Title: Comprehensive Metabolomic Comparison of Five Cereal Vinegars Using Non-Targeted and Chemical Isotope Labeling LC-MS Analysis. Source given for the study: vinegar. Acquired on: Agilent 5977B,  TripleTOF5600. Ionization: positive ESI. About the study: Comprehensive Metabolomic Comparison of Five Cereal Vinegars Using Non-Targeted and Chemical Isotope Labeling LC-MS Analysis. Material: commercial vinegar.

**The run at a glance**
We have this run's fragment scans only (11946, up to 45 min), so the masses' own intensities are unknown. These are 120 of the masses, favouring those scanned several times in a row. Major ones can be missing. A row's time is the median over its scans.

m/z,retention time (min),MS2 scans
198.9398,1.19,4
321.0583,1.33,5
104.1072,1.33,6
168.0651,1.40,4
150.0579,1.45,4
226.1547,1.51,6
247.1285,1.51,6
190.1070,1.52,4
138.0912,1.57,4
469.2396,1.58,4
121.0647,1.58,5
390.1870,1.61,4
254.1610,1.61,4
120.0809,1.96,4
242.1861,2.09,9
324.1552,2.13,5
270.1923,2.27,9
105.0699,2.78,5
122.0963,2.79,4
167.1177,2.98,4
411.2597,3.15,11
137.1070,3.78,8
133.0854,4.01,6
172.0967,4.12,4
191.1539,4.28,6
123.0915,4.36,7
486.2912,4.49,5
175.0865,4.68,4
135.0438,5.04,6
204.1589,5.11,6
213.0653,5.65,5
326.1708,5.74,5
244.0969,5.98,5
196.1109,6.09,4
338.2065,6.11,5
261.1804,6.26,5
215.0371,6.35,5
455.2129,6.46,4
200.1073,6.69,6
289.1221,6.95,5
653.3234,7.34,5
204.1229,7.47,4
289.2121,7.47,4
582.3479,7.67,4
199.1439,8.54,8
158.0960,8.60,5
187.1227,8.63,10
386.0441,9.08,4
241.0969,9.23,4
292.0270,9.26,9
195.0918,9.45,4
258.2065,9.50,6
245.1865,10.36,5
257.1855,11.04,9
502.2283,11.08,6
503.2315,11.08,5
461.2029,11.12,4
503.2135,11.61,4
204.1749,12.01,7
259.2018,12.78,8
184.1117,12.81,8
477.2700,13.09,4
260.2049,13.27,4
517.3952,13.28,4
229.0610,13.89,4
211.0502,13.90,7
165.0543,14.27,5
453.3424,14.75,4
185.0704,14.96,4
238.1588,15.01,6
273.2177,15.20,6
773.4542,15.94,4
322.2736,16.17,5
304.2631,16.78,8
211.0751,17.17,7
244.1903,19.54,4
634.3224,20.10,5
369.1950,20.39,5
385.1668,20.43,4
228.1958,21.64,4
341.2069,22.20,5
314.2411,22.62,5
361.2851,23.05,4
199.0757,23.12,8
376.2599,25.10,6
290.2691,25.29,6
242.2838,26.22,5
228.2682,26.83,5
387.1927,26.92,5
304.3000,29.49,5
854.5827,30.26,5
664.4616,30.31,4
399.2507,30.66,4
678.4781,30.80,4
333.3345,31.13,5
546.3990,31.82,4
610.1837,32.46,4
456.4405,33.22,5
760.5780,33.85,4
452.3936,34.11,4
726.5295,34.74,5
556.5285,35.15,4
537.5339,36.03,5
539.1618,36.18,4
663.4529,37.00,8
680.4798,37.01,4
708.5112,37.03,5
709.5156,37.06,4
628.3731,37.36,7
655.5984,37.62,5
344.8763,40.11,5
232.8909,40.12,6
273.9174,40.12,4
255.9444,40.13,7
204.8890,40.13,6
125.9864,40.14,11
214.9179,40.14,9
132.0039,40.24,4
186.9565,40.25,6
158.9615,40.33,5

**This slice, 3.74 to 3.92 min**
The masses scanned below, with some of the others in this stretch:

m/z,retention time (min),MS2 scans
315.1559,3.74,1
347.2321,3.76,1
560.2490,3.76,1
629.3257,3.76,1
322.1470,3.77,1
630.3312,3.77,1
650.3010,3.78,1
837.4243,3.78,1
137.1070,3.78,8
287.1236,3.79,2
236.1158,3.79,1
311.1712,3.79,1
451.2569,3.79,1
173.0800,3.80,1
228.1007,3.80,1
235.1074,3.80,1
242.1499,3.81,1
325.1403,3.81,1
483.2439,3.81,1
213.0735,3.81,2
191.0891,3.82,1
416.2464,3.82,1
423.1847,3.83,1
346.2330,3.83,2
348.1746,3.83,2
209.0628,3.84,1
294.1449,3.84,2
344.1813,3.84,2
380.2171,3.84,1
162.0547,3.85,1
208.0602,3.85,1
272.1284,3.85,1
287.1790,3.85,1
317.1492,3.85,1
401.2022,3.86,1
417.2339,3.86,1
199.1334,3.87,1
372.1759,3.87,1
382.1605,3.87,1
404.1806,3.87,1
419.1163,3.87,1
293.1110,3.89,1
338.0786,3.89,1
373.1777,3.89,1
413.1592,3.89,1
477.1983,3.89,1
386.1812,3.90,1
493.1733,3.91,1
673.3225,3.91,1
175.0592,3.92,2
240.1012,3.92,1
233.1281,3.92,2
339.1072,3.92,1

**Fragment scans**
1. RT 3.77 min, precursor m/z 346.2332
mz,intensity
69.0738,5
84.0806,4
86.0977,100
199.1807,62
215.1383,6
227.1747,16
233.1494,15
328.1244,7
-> Likely formula C16H31N3O5 ([M+H]+, ion C16H32N3O5+). Likely class: Polypeptides.
Fragment ions: m/z 84.0806 C5H10N+; m/z 86.0977 C5H12N+; m/z 199.1807 C11H23N2O+; m/z 215.1383 C10H19N2O3+; m/z 227.1747 C12H23N2O2+; m/z 233.1494 C10H21N2O4+

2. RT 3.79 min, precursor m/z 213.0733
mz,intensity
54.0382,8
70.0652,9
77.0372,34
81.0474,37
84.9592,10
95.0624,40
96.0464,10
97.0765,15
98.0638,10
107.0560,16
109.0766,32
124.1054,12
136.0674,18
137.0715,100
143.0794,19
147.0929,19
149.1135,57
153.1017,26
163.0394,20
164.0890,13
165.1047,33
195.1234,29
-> By mass alone: 109.0766 C6H9N2+, 97.0765 C5H9N2+, 70.0652 C4H8N+. Formula: undetermined. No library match.

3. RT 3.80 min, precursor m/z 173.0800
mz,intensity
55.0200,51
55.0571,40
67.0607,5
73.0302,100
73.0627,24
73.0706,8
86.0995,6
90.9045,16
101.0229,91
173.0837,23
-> Best ion formula, uncertain: C8H13O4+. This spectrum alone may not be enough to confirm it. Some main peaks are unassigned, so the spectrum may be mixed.

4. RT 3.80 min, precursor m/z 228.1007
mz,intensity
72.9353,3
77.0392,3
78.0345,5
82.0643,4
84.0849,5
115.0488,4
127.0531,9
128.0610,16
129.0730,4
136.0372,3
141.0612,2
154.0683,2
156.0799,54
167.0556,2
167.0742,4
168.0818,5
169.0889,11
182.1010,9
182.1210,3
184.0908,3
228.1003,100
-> By mass alone: 78.0345 C5H4N+, 77.0392 C6H5+. Formula: undetermined. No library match.

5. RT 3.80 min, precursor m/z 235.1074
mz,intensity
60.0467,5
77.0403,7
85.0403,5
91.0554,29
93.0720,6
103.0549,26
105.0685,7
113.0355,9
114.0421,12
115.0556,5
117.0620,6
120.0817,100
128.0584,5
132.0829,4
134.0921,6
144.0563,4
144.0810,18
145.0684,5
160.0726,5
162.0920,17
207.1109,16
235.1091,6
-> Likely formula C12H14N2O3 ([M+H]+, ion C12H15N2O3+).
Fragment ions: m/z 85.0403 C3H5N2O+; m/z 91.0554 C7H7+; m/z 103.0549 C8H7+; m/z 113.0355 C4H5N2O2+; m/z 115.0556 C9H7+; m/z 120.0817 C8H10N+; m/z 144.0810 C10H10N+; m/z 162.0920 C10H12NO+; m/z 235.1091 precursor
Ranked candidates for C12H14N2O3 [M+H]+: 0.24 CYCLO(-PHE-SER), O=C1NC(Cc2ccccc2)C(=O)NC1CO; 0.06 6-benzyl-3-hydroxy-3-methylpiperazine-2,5-dione, CC1(O)NC(=O)C(Cc2ccccc2)NC1=O; 0.03 NC(CO)C1=NC(Cc2ccccc2)C(=O)O1 (in silico); 0.67 something else

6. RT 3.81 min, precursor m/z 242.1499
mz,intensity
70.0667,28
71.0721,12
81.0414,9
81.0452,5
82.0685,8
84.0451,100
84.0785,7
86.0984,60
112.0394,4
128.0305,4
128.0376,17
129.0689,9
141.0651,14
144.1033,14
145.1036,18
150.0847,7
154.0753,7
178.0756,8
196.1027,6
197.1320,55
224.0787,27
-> By mass alone: 144.1033 C7H14NO2+, 84.0451 C4H6NO+, 81.0452 C4H5N2+. Formula: undetermined. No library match.

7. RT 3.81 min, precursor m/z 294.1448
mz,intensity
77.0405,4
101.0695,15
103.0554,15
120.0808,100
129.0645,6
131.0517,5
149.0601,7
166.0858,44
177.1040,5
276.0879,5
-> Best ion formula, uncertain: C14H20N3O4+. Another ion of the same compound would help confirm this.
Fragment ions: m/z 103.0554 C8H7+; m/z 120.0808 C8H10N+; m/z 149.0601 C9H9O2+; m/z 166.0858 C9H12NO2+

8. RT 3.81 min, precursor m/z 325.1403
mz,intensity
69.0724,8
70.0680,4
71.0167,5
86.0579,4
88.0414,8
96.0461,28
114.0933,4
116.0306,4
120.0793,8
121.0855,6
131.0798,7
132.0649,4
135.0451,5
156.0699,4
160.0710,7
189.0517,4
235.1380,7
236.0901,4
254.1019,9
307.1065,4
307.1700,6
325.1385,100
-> By mass alone: 132.0649 C5H10NO3+, 121.0855 C5H13O3+. Formula: undetermined. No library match.

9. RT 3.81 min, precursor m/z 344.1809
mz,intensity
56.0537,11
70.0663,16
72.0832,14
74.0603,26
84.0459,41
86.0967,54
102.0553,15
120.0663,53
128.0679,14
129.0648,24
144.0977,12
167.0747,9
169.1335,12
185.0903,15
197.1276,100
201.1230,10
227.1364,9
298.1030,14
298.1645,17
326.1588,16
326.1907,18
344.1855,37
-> The ion is C15H26N3O6+.
Fragment ions: m/z 70.0663 C4H8N+; m/z 74.0603 C3H8NO+; m/z 86.0967 C5H12N+; m/z 102.0553 C4H8NO2+; m/z 120.0663 C4H10NO3+; m/z 169.1335 C9H17N2O+; m/z 197.1276 C10H17N2O2+; m/z 201.1230 C9H17N2O3+; m/z 344.1855 precursor

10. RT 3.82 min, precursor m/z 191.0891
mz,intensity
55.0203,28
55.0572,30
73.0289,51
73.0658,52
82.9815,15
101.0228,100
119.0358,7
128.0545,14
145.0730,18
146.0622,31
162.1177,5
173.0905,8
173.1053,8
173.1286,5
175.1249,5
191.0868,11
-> Formula: undetermined. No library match.

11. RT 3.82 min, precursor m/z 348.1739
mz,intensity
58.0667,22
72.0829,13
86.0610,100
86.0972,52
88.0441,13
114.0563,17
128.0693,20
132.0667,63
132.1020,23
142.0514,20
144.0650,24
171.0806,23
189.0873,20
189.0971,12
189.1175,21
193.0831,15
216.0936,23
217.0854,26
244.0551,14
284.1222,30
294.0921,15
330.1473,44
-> By mass alone: 132.0667 C5H10NO3+, 114.0563 C5H8NO2+, 86.0972 C5H12N+, 86.0610 C4H8NO+. Formula: undetermined. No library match.

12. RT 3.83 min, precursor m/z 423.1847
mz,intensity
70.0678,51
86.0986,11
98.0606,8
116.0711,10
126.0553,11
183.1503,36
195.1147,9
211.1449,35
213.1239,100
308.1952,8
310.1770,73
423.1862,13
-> Likely formula C17H28N4O7 ([M+Na]+, ion C17H28N4NaO7+). Likely class: Polypeptides. Another ion of the same compound would help confirm this.
Fragment ions: m/z 98.0606 C5H8NO+; m/z 116.0711 C5H10NO2+; m/z 126.0553 C6H8NO2+; m/z 183.1503 C10H19N2O+; m/z 213.1239 C10H17N2O3+; m/z 308.1952 C14H27N3NaO3+; m/z 310.1770 C15H24N3O4+; m/z 423.1862 precursor

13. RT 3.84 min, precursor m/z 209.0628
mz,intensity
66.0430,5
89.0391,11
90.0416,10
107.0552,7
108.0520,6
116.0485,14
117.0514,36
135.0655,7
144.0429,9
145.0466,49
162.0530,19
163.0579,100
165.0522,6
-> The ion is C10H10NO4+. The selected precursor is its M+1 isotope peak.

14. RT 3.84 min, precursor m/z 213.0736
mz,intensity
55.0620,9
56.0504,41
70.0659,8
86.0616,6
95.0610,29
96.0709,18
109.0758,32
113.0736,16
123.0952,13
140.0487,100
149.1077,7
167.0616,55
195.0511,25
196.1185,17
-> By mass alone: 109.0758 C6H9N2+, 95.0610 C5H7N2+, 70.0659 C4H8N+. Formula: undetermined. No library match.

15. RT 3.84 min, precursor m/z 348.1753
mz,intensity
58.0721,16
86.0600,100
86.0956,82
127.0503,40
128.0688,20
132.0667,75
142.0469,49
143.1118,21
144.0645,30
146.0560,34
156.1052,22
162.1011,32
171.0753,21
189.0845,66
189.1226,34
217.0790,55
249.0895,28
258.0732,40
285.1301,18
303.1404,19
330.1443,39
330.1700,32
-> Best ion formula, uncertain: C14H26N3O7+.
Fragment ions: m/z 86.0600 C4H8NO+; m/z 86.0956 C5H12N+; m/z 127.0503 C5H7N2O2+; m/z 132.0667 C5H10NO3+; m/z 146.0560 C4H8N3O3+; m/z 189.1226 C8H17N2O3+; m/z 258.0732 C11H14O7+•; m/z 330.1443 C14H22N2O7+•

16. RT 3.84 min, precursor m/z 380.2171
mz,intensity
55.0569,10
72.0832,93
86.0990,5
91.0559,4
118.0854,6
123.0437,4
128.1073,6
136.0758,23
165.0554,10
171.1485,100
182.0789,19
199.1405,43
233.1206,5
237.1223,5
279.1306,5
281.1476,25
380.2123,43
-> [M+H]+ of C19H29N3O5; a weak lead is Val-Val-Tyr, CC(C)C(N)C(=O)NC(C(=O)NC(Cc1ccc(O)cc1)C(=O)O)C(C)C or something close to it.

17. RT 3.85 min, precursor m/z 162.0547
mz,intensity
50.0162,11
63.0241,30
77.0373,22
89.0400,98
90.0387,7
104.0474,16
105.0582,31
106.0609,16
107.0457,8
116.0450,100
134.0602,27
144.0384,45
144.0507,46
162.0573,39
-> The ion is C9H8NO2+. May be an in-source fragment.

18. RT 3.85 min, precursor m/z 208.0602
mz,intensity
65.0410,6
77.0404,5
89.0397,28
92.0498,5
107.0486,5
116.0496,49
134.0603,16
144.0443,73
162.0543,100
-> The ion is C10H10NO4+. Likely class: Indoles and derivatives.
Fragment ions: m/z 89.0397 C7H5+; m/z 92.0498 C6H6N+; m/z 107.0486 C7H7O+; m/z 116.0496 C8H6N+; m/z 134.0603 C8H8NO+; m/z 144.0443 C9H6NO+; m/z 162.0543 C9H8NO2+

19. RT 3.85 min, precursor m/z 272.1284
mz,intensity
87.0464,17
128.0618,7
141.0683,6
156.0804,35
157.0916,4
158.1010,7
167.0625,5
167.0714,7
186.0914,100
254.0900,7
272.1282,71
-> Formula candidates: C16H18NO3+, score 0.86. If right, neutral C16H17NO3, [M+H]+. If C16H18NO3+: fragment formulas: 186.0914 C12H12NO+, 167.0714 C9H11O3+, 156.0804 C11H10N+. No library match.

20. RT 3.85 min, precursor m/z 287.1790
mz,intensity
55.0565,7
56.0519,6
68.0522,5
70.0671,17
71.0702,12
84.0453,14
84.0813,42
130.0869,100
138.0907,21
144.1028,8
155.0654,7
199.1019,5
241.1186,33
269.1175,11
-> By mass alone: 144.1028 C7H14NO2+, 84.0813 C5H10N+, 84.0453 C4H6NO+. Formula: undetermined. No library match.

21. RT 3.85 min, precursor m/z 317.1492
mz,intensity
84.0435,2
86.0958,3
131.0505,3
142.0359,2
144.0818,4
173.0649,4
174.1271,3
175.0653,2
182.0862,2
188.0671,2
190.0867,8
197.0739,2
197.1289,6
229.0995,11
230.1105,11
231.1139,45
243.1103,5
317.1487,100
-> By mass alone: 144.0818 C10H10N+, 86.0958 C5H12N+. Formula: undetermined. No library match.

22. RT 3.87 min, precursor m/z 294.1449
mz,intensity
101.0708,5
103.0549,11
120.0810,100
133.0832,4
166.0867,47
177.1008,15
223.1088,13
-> [M+H]+ of C14H19N3O4; probably Ala-Gly-Phe, CC(N)C(=O)NCC(=O)NC(Cc1ccccc1)C(=O)O or a near isomer.
Fragment ions: m/z 101.0708 C4H9N2O+; m/z 103.0549 C8H7+; m/z 120.0810 C8H10N+; m/z 166.0867 C9H12NO2+; m/z 223.1088 C11H15N2O3+

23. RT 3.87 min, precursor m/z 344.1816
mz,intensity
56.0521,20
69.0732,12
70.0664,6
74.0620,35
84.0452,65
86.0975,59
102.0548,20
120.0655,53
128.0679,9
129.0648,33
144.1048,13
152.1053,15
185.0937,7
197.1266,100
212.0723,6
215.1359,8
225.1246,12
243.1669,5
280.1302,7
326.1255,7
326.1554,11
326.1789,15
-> Best ion formula, uncertain: C15H26N3O6+. This spectrum alone may not be enough to confirm it.

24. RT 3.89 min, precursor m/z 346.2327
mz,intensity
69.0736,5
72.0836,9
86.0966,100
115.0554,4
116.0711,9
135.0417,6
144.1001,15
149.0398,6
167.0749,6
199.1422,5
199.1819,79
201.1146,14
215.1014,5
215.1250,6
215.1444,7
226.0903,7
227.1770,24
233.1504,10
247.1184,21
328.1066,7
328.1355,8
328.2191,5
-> Best ion formula, uncertain: C16H32N3O5+.
Fragment ions: m/z 86.0966 C5H12N+; m/z 115.0554 C9H7+; m/z 116.0711 C5H10NO2+; m/z 199.1819 C11H23N2O+; m/z 201.1146 C13H15NO+•; m/z 215.1444 C15H19O+; m/z 227.1770 C12H23N2O2+; m/z 233.1504 C10H21N2O4+

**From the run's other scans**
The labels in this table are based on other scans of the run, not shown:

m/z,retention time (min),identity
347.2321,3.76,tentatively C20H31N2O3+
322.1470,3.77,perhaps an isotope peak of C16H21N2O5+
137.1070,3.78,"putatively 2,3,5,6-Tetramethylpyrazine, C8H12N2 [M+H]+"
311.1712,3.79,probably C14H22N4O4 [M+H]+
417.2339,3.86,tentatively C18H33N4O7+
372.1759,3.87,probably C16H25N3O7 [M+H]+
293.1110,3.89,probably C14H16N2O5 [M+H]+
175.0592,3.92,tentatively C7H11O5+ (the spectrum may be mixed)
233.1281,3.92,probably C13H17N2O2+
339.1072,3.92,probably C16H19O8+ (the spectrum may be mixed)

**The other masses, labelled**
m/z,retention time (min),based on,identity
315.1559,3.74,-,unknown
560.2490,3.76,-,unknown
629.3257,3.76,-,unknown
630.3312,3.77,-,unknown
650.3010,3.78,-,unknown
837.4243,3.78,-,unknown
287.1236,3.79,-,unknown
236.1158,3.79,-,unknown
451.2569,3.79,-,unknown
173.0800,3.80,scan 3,tentatively C8H13O4+ (the spectrum may be mixed)
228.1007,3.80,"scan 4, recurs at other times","unknown (perhaps background, or a peak's tail)"
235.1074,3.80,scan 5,probably C12H14N2O3 [M+H]+
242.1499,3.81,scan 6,unknown
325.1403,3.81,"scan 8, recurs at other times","unknown (perhaps background, or a peak's tail)"
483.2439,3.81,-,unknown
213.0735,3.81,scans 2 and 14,unknown
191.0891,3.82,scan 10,unknown
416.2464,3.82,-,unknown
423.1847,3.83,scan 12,probably C17H28N4O7 [M+Na]+
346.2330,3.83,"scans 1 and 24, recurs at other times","probably C16H31N3O5 [M+H]+ (perhaps background, or a peak's tail)"
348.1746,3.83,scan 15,tentatively C14H26N3O7+
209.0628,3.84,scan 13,perhaps an isotope peak of C10H10NO4+
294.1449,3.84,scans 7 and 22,"likely Ala-Gly-Phe or an isomer, C14H19N3O4 [M+H]+"
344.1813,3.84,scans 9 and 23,C15H26N3O6+
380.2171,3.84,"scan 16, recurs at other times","tentatively Val-Val-Tyr or an isomer, C19H29N3O5 [M+H]+ (perhaps background, or a peak's tail)"
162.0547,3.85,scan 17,probably C9H8NO2+
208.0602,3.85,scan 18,C10H10NO4+
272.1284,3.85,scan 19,unknown
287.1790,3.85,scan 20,unknown
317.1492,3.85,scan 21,unknown
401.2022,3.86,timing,probably [M+H]+ of the molecule that gives 423.1847 (C17H28N4O7)
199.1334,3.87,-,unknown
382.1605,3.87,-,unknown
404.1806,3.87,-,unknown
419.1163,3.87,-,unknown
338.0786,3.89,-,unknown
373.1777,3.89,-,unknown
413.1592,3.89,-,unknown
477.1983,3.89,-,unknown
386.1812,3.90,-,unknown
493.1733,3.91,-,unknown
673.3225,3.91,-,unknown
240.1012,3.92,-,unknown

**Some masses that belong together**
- At 3.83 min, 2 masses probably come from one molecule, C17H28N4O7: 423.1847 [M+Na]+ and 401.2022 [M+H]+.